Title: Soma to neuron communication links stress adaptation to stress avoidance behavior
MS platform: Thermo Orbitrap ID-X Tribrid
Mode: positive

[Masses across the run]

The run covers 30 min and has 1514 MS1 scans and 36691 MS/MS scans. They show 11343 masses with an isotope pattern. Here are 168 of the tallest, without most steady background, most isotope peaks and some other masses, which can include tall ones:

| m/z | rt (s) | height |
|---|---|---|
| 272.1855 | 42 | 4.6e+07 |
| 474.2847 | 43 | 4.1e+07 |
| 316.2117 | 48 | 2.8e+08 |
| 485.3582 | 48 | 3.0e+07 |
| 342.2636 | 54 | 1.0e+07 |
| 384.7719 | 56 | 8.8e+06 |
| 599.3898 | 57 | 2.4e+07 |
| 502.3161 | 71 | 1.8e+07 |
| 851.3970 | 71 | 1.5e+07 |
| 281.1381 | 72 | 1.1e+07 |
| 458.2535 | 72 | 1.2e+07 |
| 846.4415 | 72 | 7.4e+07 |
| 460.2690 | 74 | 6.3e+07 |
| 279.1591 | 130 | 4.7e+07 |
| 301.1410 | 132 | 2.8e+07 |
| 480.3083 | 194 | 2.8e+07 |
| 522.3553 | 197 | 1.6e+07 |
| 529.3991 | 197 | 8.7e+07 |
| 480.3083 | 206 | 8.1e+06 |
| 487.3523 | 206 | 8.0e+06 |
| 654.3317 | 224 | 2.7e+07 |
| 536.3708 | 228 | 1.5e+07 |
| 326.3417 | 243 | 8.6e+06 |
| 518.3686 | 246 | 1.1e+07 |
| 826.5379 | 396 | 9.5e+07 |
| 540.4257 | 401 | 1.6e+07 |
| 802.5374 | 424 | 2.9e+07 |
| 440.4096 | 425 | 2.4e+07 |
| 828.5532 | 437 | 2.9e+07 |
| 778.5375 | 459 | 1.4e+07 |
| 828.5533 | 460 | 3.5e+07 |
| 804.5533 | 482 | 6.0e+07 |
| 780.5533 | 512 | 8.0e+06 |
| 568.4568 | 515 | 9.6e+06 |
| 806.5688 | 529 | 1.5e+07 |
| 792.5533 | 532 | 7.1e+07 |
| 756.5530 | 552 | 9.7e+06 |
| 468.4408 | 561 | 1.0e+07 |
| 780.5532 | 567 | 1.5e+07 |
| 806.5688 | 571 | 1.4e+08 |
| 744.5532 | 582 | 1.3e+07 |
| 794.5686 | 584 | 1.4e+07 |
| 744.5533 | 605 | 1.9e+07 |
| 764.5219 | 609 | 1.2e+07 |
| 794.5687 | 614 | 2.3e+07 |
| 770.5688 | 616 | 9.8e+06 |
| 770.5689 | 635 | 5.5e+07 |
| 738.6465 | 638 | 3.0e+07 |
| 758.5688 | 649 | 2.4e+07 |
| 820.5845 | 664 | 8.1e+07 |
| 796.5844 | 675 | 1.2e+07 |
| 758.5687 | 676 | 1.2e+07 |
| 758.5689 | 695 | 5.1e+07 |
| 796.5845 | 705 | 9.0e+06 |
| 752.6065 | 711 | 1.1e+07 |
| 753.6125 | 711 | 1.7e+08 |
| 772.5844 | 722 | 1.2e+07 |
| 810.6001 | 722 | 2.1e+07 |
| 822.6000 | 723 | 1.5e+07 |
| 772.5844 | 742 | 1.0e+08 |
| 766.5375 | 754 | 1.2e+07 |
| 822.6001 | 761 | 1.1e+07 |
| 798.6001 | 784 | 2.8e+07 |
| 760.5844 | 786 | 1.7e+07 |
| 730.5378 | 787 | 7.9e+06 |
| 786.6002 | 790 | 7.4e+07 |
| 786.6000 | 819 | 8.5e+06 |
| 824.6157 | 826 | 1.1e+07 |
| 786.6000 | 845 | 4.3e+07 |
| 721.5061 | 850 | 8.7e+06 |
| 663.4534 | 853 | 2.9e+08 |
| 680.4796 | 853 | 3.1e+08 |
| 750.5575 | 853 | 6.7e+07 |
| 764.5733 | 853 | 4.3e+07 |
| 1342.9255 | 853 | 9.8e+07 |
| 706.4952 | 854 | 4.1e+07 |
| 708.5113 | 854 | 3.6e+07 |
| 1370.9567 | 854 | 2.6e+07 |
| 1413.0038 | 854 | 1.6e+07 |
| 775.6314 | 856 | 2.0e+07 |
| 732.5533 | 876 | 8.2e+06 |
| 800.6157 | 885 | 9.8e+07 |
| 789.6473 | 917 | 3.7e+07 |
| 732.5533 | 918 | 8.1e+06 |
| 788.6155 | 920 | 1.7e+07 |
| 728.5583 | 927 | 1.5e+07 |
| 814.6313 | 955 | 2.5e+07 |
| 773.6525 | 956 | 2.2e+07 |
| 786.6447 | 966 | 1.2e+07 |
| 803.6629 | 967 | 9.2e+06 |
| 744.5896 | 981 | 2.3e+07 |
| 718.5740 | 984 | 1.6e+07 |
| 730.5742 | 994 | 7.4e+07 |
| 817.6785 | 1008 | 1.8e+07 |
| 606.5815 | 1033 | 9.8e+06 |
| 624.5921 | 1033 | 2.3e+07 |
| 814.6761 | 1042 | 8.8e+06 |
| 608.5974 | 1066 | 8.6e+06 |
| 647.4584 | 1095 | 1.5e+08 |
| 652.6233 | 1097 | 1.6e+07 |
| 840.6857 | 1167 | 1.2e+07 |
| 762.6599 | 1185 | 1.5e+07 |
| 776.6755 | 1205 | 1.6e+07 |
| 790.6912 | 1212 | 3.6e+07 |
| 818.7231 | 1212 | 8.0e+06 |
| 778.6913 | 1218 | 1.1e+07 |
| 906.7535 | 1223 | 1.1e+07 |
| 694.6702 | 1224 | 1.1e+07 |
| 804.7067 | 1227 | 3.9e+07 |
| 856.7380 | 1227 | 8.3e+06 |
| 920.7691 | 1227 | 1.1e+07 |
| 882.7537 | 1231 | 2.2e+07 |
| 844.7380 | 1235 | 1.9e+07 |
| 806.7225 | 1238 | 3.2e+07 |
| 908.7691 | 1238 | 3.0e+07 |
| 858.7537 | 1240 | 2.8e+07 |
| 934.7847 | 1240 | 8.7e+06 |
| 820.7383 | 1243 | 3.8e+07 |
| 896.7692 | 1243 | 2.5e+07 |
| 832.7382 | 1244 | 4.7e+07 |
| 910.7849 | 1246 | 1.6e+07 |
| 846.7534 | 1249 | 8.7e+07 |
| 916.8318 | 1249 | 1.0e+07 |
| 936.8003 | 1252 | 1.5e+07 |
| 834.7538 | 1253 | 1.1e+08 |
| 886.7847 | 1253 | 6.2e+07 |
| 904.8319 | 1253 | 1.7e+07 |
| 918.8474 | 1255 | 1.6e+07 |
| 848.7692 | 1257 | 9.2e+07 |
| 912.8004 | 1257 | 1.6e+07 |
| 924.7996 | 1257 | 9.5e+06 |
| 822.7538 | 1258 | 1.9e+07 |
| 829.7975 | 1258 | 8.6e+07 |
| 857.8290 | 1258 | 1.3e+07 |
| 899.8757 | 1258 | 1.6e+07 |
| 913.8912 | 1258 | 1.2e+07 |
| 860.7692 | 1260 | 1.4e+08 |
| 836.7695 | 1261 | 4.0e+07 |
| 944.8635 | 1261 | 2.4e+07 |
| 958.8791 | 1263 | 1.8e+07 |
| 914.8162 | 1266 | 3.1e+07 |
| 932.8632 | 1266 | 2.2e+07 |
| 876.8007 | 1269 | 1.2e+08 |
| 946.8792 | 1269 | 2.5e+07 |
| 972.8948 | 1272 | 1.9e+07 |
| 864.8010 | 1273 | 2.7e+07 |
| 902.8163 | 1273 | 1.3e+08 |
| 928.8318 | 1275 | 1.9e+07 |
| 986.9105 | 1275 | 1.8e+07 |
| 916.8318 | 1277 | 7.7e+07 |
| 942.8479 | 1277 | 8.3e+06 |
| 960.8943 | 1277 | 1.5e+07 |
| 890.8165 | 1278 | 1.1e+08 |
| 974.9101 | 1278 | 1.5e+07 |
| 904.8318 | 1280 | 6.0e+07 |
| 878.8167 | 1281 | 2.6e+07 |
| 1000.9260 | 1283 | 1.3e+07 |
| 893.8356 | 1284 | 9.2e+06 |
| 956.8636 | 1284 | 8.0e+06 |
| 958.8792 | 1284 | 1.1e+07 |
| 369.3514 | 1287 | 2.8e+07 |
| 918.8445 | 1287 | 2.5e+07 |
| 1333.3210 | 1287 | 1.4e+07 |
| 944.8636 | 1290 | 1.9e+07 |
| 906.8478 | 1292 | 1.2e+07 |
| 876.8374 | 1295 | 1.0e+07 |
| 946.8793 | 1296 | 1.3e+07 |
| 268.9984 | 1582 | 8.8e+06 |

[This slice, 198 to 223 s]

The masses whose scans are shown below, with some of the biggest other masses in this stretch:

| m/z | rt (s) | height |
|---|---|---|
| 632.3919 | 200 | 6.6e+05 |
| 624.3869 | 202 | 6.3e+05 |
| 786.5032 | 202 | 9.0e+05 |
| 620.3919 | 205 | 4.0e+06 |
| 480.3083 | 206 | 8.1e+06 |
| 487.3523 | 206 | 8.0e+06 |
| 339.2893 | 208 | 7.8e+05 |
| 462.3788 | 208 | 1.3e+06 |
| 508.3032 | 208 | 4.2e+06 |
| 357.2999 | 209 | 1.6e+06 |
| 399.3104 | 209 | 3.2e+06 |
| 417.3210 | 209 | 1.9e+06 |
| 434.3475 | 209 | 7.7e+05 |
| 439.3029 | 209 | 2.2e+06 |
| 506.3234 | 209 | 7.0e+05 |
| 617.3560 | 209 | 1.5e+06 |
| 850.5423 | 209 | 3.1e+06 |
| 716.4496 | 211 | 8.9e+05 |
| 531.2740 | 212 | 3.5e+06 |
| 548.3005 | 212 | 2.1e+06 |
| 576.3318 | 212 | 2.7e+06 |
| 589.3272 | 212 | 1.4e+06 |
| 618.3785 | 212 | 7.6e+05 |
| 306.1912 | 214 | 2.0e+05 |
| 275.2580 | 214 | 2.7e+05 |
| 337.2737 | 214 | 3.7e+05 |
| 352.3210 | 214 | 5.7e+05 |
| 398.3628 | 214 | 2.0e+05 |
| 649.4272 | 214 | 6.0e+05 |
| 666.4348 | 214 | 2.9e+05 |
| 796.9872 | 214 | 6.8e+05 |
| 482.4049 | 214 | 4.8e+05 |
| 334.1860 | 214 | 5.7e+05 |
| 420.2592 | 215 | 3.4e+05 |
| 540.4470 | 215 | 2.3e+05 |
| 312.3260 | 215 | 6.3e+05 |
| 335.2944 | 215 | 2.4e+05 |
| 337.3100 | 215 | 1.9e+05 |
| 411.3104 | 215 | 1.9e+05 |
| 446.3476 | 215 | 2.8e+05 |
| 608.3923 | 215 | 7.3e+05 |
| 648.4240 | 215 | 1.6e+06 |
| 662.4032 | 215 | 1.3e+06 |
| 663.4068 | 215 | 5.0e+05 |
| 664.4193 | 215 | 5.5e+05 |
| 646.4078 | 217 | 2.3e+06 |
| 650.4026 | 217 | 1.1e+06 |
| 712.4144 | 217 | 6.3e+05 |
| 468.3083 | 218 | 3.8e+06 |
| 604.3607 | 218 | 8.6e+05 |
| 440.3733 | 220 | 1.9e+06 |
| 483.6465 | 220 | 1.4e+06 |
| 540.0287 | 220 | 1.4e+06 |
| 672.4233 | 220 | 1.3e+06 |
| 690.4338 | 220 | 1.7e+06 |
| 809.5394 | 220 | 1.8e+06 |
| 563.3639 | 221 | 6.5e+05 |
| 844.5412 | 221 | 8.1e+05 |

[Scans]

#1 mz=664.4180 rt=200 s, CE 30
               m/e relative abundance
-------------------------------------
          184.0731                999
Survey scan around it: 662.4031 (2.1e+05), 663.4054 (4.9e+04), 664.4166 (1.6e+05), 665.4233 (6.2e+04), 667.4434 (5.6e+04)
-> Tentative composition C33H63NO10P+. This ion alone may not settle the call.
Annotated peaks:
  184.0731 C5H15NO4P+

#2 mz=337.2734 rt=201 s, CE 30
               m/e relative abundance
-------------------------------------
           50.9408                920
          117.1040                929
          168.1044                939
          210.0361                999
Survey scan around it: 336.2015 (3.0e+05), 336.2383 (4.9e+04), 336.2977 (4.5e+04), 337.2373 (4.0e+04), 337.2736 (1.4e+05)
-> Tentative composition C21H37O3+. A better scan would help confirm this. Much of the strong signal is not assigned to this ion. The spectrum may be mixed.

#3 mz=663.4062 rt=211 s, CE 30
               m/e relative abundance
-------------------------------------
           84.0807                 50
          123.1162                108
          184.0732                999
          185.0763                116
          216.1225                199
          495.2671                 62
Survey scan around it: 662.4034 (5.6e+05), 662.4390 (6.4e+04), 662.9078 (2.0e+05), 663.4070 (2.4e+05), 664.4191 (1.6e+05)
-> Probably PS 27:2, C33H60NO10P, as [M+H]+. The selected precursor is its M+1 isotope peak.

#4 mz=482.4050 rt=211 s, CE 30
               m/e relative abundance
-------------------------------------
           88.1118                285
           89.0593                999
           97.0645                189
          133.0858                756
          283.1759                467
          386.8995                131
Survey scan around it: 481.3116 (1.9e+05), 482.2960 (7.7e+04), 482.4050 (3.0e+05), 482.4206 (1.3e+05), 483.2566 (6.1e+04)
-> Ion formula C25H56NO7+; adduct and structure open. Class: Organooxygen compounds.
Annotated peaks:
  97.0645 C6H9O+

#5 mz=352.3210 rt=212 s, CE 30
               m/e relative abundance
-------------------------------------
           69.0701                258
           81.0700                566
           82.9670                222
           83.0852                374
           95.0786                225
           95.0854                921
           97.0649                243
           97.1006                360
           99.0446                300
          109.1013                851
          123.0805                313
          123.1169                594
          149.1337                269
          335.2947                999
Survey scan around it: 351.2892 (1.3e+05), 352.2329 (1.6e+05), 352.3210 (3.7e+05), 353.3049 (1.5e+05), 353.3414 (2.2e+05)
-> C22H42NO2+; most likely C22H38O2 as [M+NH4]+. No structure assigned.
Annotated peaks:
  69.0701 C5H9+
  81.0700 C6H9+
  83.0852 C6H11+
  95.0854 C7H11+
  97.0649 C6H9O+
  97.1006 C7H13+
  99.0446 C5H7O2+
  109.1013 C8H13+
  123.0805 C8H11O+
  123.1169 C9H15+
  335.2947 C22H39O2+ (loss of NH3)

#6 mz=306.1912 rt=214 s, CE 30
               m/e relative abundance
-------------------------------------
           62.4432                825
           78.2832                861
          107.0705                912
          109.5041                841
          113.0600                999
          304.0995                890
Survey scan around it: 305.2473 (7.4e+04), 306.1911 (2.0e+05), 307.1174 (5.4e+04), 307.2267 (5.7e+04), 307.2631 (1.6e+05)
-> Ion formula C14H28NO6+; adduct and structure open. A better scan would help confirm this. Much of the strong signal is not assigned to this ion.

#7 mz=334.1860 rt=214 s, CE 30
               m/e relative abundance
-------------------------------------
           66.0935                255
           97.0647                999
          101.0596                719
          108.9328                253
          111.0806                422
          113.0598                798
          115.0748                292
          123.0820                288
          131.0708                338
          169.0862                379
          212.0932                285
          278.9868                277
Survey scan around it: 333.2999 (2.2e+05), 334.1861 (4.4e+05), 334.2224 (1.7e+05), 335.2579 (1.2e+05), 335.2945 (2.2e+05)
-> C15H28NO7+; most likely C15H24O7 as [M+NH4]+. No structure assigned.
Annotated peaks:
  97.0647 C6H9O+
  101.0596 C5H9O2+
  111.0806 C7H11O+
  113.0598 C6H9O2+
  115.0748 C6H11O2+
  131.0708 C6H11O3+
  169.0862 C9H13O3+ (loss of C6H15NO4)

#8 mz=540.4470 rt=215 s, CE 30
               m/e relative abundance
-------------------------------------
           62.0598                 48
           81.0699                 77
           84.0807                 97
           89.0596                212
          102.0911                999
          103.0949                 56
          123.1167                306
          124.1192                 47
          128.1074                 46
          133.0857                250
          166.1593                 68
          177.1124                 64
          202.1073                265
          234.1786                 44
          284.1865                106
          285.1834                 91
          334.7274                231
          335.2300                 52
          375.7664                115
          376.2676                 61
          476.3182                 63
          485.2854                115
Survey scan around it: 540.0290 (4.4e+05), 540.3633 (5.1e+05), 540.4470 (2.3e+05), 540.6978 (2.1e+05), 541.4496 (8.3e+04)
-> Ion formula C28H62NO8+; adduct and structure open. Class: Organooxygen compounds. A better scan would help confirm this. The spectrum may be mixed.
Annotated peaks:
  81.0699 C6H9+
  123.1167 C9H15+
  166.1593 C11H20N+
  202.1073 C9H16NO4+

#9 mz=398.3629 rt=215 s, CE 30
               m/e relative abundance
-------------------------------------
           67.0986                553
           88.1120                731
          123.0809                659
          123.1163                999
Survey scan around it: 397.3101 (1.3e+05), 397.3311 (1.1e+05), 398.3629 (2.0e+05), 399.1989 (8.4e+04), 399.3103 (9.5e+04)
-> Ion formula C24H48NO3+; adduct and structure open.
Annotated peaks:
  88.1120 C5H14N+
  123.0809 C8H11O+
  123.1163 C9H15+

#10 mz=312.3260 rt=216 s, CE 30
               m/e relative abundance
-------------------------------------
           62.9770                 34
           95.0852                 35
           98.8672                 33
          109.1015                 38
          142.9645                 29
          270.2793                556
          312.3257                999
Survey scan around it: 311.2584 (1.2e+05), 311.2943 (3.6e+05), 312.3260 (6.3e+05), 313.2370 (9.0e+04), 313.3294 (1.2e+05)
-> Ion formula C20H42NO+; adduct and structure open.
Annotated peaks:
  95.0852 C7H11+
  109.1015 C8H13+
  270.2793 C17H36NO+ (loss of C3H6)
  312.3257 precursor

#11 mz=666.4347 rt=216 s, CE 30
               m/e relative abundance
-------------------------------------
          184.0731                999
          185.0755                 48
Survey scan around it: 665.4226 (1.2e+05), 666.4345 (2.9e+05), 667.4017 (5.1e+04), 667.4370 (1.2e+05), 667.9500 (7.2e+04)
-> A weak lead: PC 25:1;O2, C33H64NO10P, [M+H]+.
Annotated peaks:
  184.0731 C5H15NO4P+

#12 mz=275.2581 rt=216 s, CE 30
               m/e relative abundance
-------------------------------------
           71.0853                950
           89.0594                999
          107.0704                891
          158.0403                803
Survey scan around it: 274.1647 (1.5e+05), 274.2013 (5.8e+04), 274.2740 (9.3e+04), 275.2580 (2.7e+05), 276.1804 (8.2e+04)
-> [M+H]+ of C16H34O3; a weak lead is 2-(2-dodecoxyethoxy)ethanol, CCCCCCCCCCCCOCCOCCO or something close to it.
Annotated peaks:
  71.0853 C5H11+
  107.0704 C4H11O3+ (loss of C12H24)

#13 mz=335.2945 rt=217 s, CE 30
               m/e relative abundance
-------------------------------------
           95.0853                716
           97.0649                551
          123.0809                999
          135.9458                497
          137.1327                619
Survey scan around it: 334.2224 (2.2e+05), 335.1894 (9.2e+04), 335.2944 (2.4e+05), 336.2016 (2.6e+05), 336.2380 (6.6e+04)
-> Tentative composition C22H39O2+.
Annotated peaks:
  95.0853 C7H11+
  97.0649 C6H9O+
  123.0809 C8H11O+
  137.1327 C10H17+ (loss of C12H22O2)

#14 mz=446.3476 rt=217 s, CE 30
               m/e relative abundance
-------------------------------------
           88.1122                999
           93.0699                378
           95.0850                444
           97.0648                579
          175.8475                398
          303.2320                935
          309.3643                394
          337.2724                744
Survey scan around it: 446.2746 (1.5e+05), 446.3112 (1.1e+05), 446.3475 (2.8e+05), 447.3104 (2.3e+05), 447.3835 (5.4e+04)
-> Tentative composition C24H48NO6+. This ion alone may not settle the call. The spectrum may be mixed.
Annotated peaks:
  88.1122 C5H14N+
  93.0699 C7H9+
  95.0850 C7H11+
  97.0648 C6H9O+
  337.2724 C21H37O3+

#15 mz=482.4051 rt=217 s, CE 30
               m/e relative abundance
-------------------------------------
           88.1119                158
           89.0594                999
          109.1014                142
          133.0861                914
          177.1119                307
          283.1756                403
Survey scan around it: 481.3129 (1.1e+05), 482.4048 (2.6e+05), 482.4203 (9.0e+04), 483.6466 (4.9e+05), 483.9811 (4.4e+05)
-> C25H56NO7+; most likely C25H52O7 as [M+NH4]+. No structure assigned. Class: Organooxygen compounds.
Candidates for C25H52O7 [M+NH4]+, with the chance of each:
  CCCCCCCCCCCCCOCCOCCOCCOCCOCCOCCO, p=28%
  CCCCCCCCCCCC(C)OCCOCCOCCOCCOCCOCCO (in silico), p=6%
  something else, p=66%
Annotated peaks:
  109.1014 C8H13+
  283.1756 C12H27O7+ (loss of C13H29N)

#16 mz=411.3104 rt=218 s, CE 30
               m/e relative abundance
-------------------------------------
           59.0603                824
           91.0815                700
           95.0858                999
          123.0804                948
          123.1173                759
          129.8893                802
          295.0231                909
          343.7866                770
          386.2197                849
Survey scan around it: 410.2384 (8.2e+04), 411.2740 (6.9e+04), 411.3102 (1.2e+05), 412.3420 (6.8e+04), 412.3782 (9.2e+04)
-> Tentative composition C24H43O5+. Much of the strong signal is not assigned to this ion. The spectrum may be mixed.

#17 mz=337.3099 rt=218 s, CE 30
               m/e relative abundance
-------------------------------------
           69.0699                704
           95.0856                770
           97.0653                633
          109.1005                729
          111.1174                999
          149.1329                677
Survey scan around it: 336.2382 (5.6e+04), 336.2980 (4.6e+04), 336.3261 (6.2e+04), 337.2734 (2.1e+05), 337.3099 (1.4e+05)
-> A weak lead: FA 22:2, C22H40O2, [M+H]+. The spectrum may be mixed.
Annotated peaks:
  69.0699 C5H9+
  95.0856 C7H11+
  97.0653 C6H9O+
  109.1005 C8H13+
  111.1174 C8H15+
  149.1329 C11H17+ (loss of C11H24O2)

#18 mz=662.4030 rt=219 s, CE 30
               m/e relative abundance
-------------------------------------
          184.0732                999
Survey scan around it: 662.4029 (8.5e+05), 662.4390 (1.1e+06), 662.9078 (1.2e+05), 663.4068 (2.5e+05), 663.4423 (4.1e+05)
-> C33H61NO10P+; most likely C33H60NO10P as [M+H]+. No structure assigned. Class: Glycerophospholipids. The spectrum may be mixed.
Annotated peaks:
  184.0732 C5H15NO4P+

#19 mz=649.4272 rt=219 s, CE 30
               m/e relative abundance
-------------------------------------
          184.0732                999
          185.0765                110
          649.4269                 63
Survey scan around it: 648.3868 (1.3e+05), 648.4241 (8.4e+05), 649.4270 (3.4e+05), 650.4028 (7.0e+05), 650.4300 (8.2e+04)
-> Tentative composition C33H63NO9P+.

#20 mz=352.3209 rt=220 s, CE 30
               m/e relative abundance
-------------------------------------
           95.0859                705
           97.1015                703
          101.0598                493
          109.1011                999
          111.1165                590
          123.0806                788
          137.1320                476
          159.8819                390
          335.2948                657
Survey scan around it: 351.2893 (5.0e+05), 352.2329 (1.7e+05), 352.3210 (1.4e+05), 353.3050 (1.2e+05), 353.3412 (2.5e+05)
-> Ion formula C22H42NO2+; adduct and structure open.
Annotated peaks:
  95.0859 C7H11+
  97.1015 C7H13+
  101.0598 C5H9O2+
  109.1011 C8H13+
  111.1165 C8H15+
  123.0806 C8H11O+
  137.1320 C10H17+
  335.2948 C22H39O2+ (loss of NH3)

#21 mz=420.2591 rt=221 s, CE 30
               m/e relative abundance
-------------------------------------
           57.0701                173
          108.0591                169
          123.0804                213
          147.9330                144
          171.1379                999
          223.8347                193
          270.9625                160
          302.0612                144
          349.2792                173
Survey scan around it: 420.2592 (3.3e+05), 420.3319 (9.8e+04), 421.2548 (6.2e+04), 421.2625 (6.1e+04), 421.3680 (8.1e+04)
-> Tentative composition C20H38NO8+.
Annotated peaks:
  57.0701 C4H9+
  123.0804 C8H11O+
  171.1379 C10H19O2+

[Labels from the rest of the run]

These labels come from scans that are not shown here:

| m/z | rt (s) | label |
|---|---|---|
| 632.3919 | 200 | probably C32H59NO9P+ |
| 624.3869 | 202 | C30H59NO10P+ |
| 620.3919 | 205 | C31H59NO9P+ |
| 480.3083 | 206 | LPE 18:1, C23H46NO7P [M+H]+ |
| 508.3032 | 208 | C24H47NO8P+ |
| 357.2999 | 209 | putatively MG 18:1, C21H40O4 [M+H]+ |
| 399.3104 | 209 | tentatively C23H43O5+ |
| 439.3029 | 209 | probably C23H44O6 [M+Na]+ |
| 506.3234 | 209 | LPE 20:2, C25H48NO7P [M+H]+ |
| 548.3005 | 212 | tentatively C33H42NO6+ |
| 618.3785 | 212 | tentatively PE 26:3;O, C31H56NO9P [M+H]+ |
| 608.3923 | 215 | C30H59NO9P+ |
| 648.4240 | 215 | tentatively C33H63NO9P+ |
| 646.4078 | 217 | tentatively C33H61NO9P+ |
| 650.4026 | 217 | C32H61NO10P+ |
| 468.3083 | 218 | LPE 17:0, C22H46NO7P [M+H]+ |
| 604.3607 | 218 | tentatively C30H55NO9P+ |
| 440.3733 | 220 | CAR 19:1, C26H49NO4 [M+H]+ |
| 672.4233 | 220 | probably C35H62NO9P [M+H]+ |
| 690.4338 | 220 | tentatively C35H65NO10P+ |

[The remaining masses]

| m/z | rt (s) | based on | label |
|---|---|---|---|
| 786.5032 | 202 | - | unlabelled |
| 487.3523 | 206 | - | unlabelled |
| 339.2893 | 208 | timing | probably [M+H-H2O]+ of the molecule that gives 357.2999 (putatively MG 18:1) |
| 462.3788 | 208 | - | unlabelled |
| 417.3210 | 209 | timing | probably [M+H]+ of the molecule that gives 439.3029 (C23H44O6) |
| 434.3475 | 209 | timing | probably [M+NH4]+ of the molecule that gives 439.3029 (C23H44O6) |
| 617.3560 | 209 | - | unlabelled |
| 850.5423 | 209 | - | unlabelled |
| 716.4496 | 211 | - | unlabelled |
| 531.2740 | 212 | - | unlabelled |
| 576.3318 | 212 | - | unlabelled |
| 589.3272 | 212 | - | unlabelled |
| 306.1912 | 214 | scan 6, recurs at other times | probably C14H28NO6+ (the spectrum may be mixed) (perhaps background, or a peak's tail) |
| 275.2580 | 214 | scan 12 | tentatively 2-(2-dodecoxyethoxy)ethanol or an isomer, C16H34O3 [M+H]+, usually a lab contaminant |
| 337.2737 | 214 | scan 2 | tentatively C21H37O3+ (the spectrum may be mixed) |
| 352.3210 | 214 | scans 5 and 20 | probably C22H38O2 [M+NH4]+ |
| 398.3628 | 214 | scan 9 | C24H48NO3+ |
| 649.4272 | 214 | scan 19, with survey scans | probably an isotope peak of 648.4240 |
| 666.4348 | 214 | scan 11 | tentatively PC 25:1;O2, C33H64NO10P [M+H]+ |
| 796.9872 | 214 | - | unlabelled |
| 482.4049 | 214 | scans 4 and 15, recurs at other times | probably C25H52O7 [M+NH4]+ (perhaps background, or a peak's tail) |
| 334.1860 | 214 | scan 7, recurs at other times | probably C15H24O7 [M+NH4]+ (perhaps background, or a peak's tail) |
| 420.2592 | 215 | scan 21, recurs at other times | tentatively C20H38NO8+ (perhaps background, or a peak's tail) |
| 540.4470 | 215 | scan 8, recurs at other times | probably C28H62NO8+ (the spectrum may be mixed) (perhaps background, or a peak's tail) |
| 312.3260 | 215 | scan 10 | C20H42NO+ |
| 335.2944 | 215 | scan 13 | tentatively C22H39O2+ |
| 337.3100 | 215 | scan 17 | tentatively FA 22:2, C22H40O2 [M+H]+ (the spectrum may be mixed) |
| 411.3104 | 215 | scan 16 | tentatively C24H43O5+ (the spectrum may be mixed) |
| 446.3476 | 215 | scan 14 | tentatively C24H48NO6+ (the spectrum may be mixed) |
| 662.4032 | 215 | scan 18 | probably C33H60NO10P [M+H]+ (the spectrum may be mixed) |
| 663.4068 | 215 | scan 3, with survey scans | probably an isotope peak of 662.4032 |
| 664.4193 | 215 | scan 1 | tentatively C33H63NO10P+ |
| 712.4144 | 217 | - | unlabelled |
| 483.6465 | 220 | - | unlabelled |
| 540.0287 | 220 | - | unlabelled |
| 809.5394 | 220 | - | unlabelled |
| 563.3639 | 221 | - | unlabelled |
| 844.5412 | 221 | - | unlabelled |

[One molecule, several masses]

- At 209 s, 2 masses probably come from one molecule, putatively MG 18:1 (C21H40O4): 357.2999 [M+H]+ and 339.2893 [M+H-H2O]+.
- At 209 s, 3 masses probably come from one molecule, C23H44O6: 439.3029 [M+Na]+, 417.3210 [M+H]+ and 434.3475 [M+NH4]+.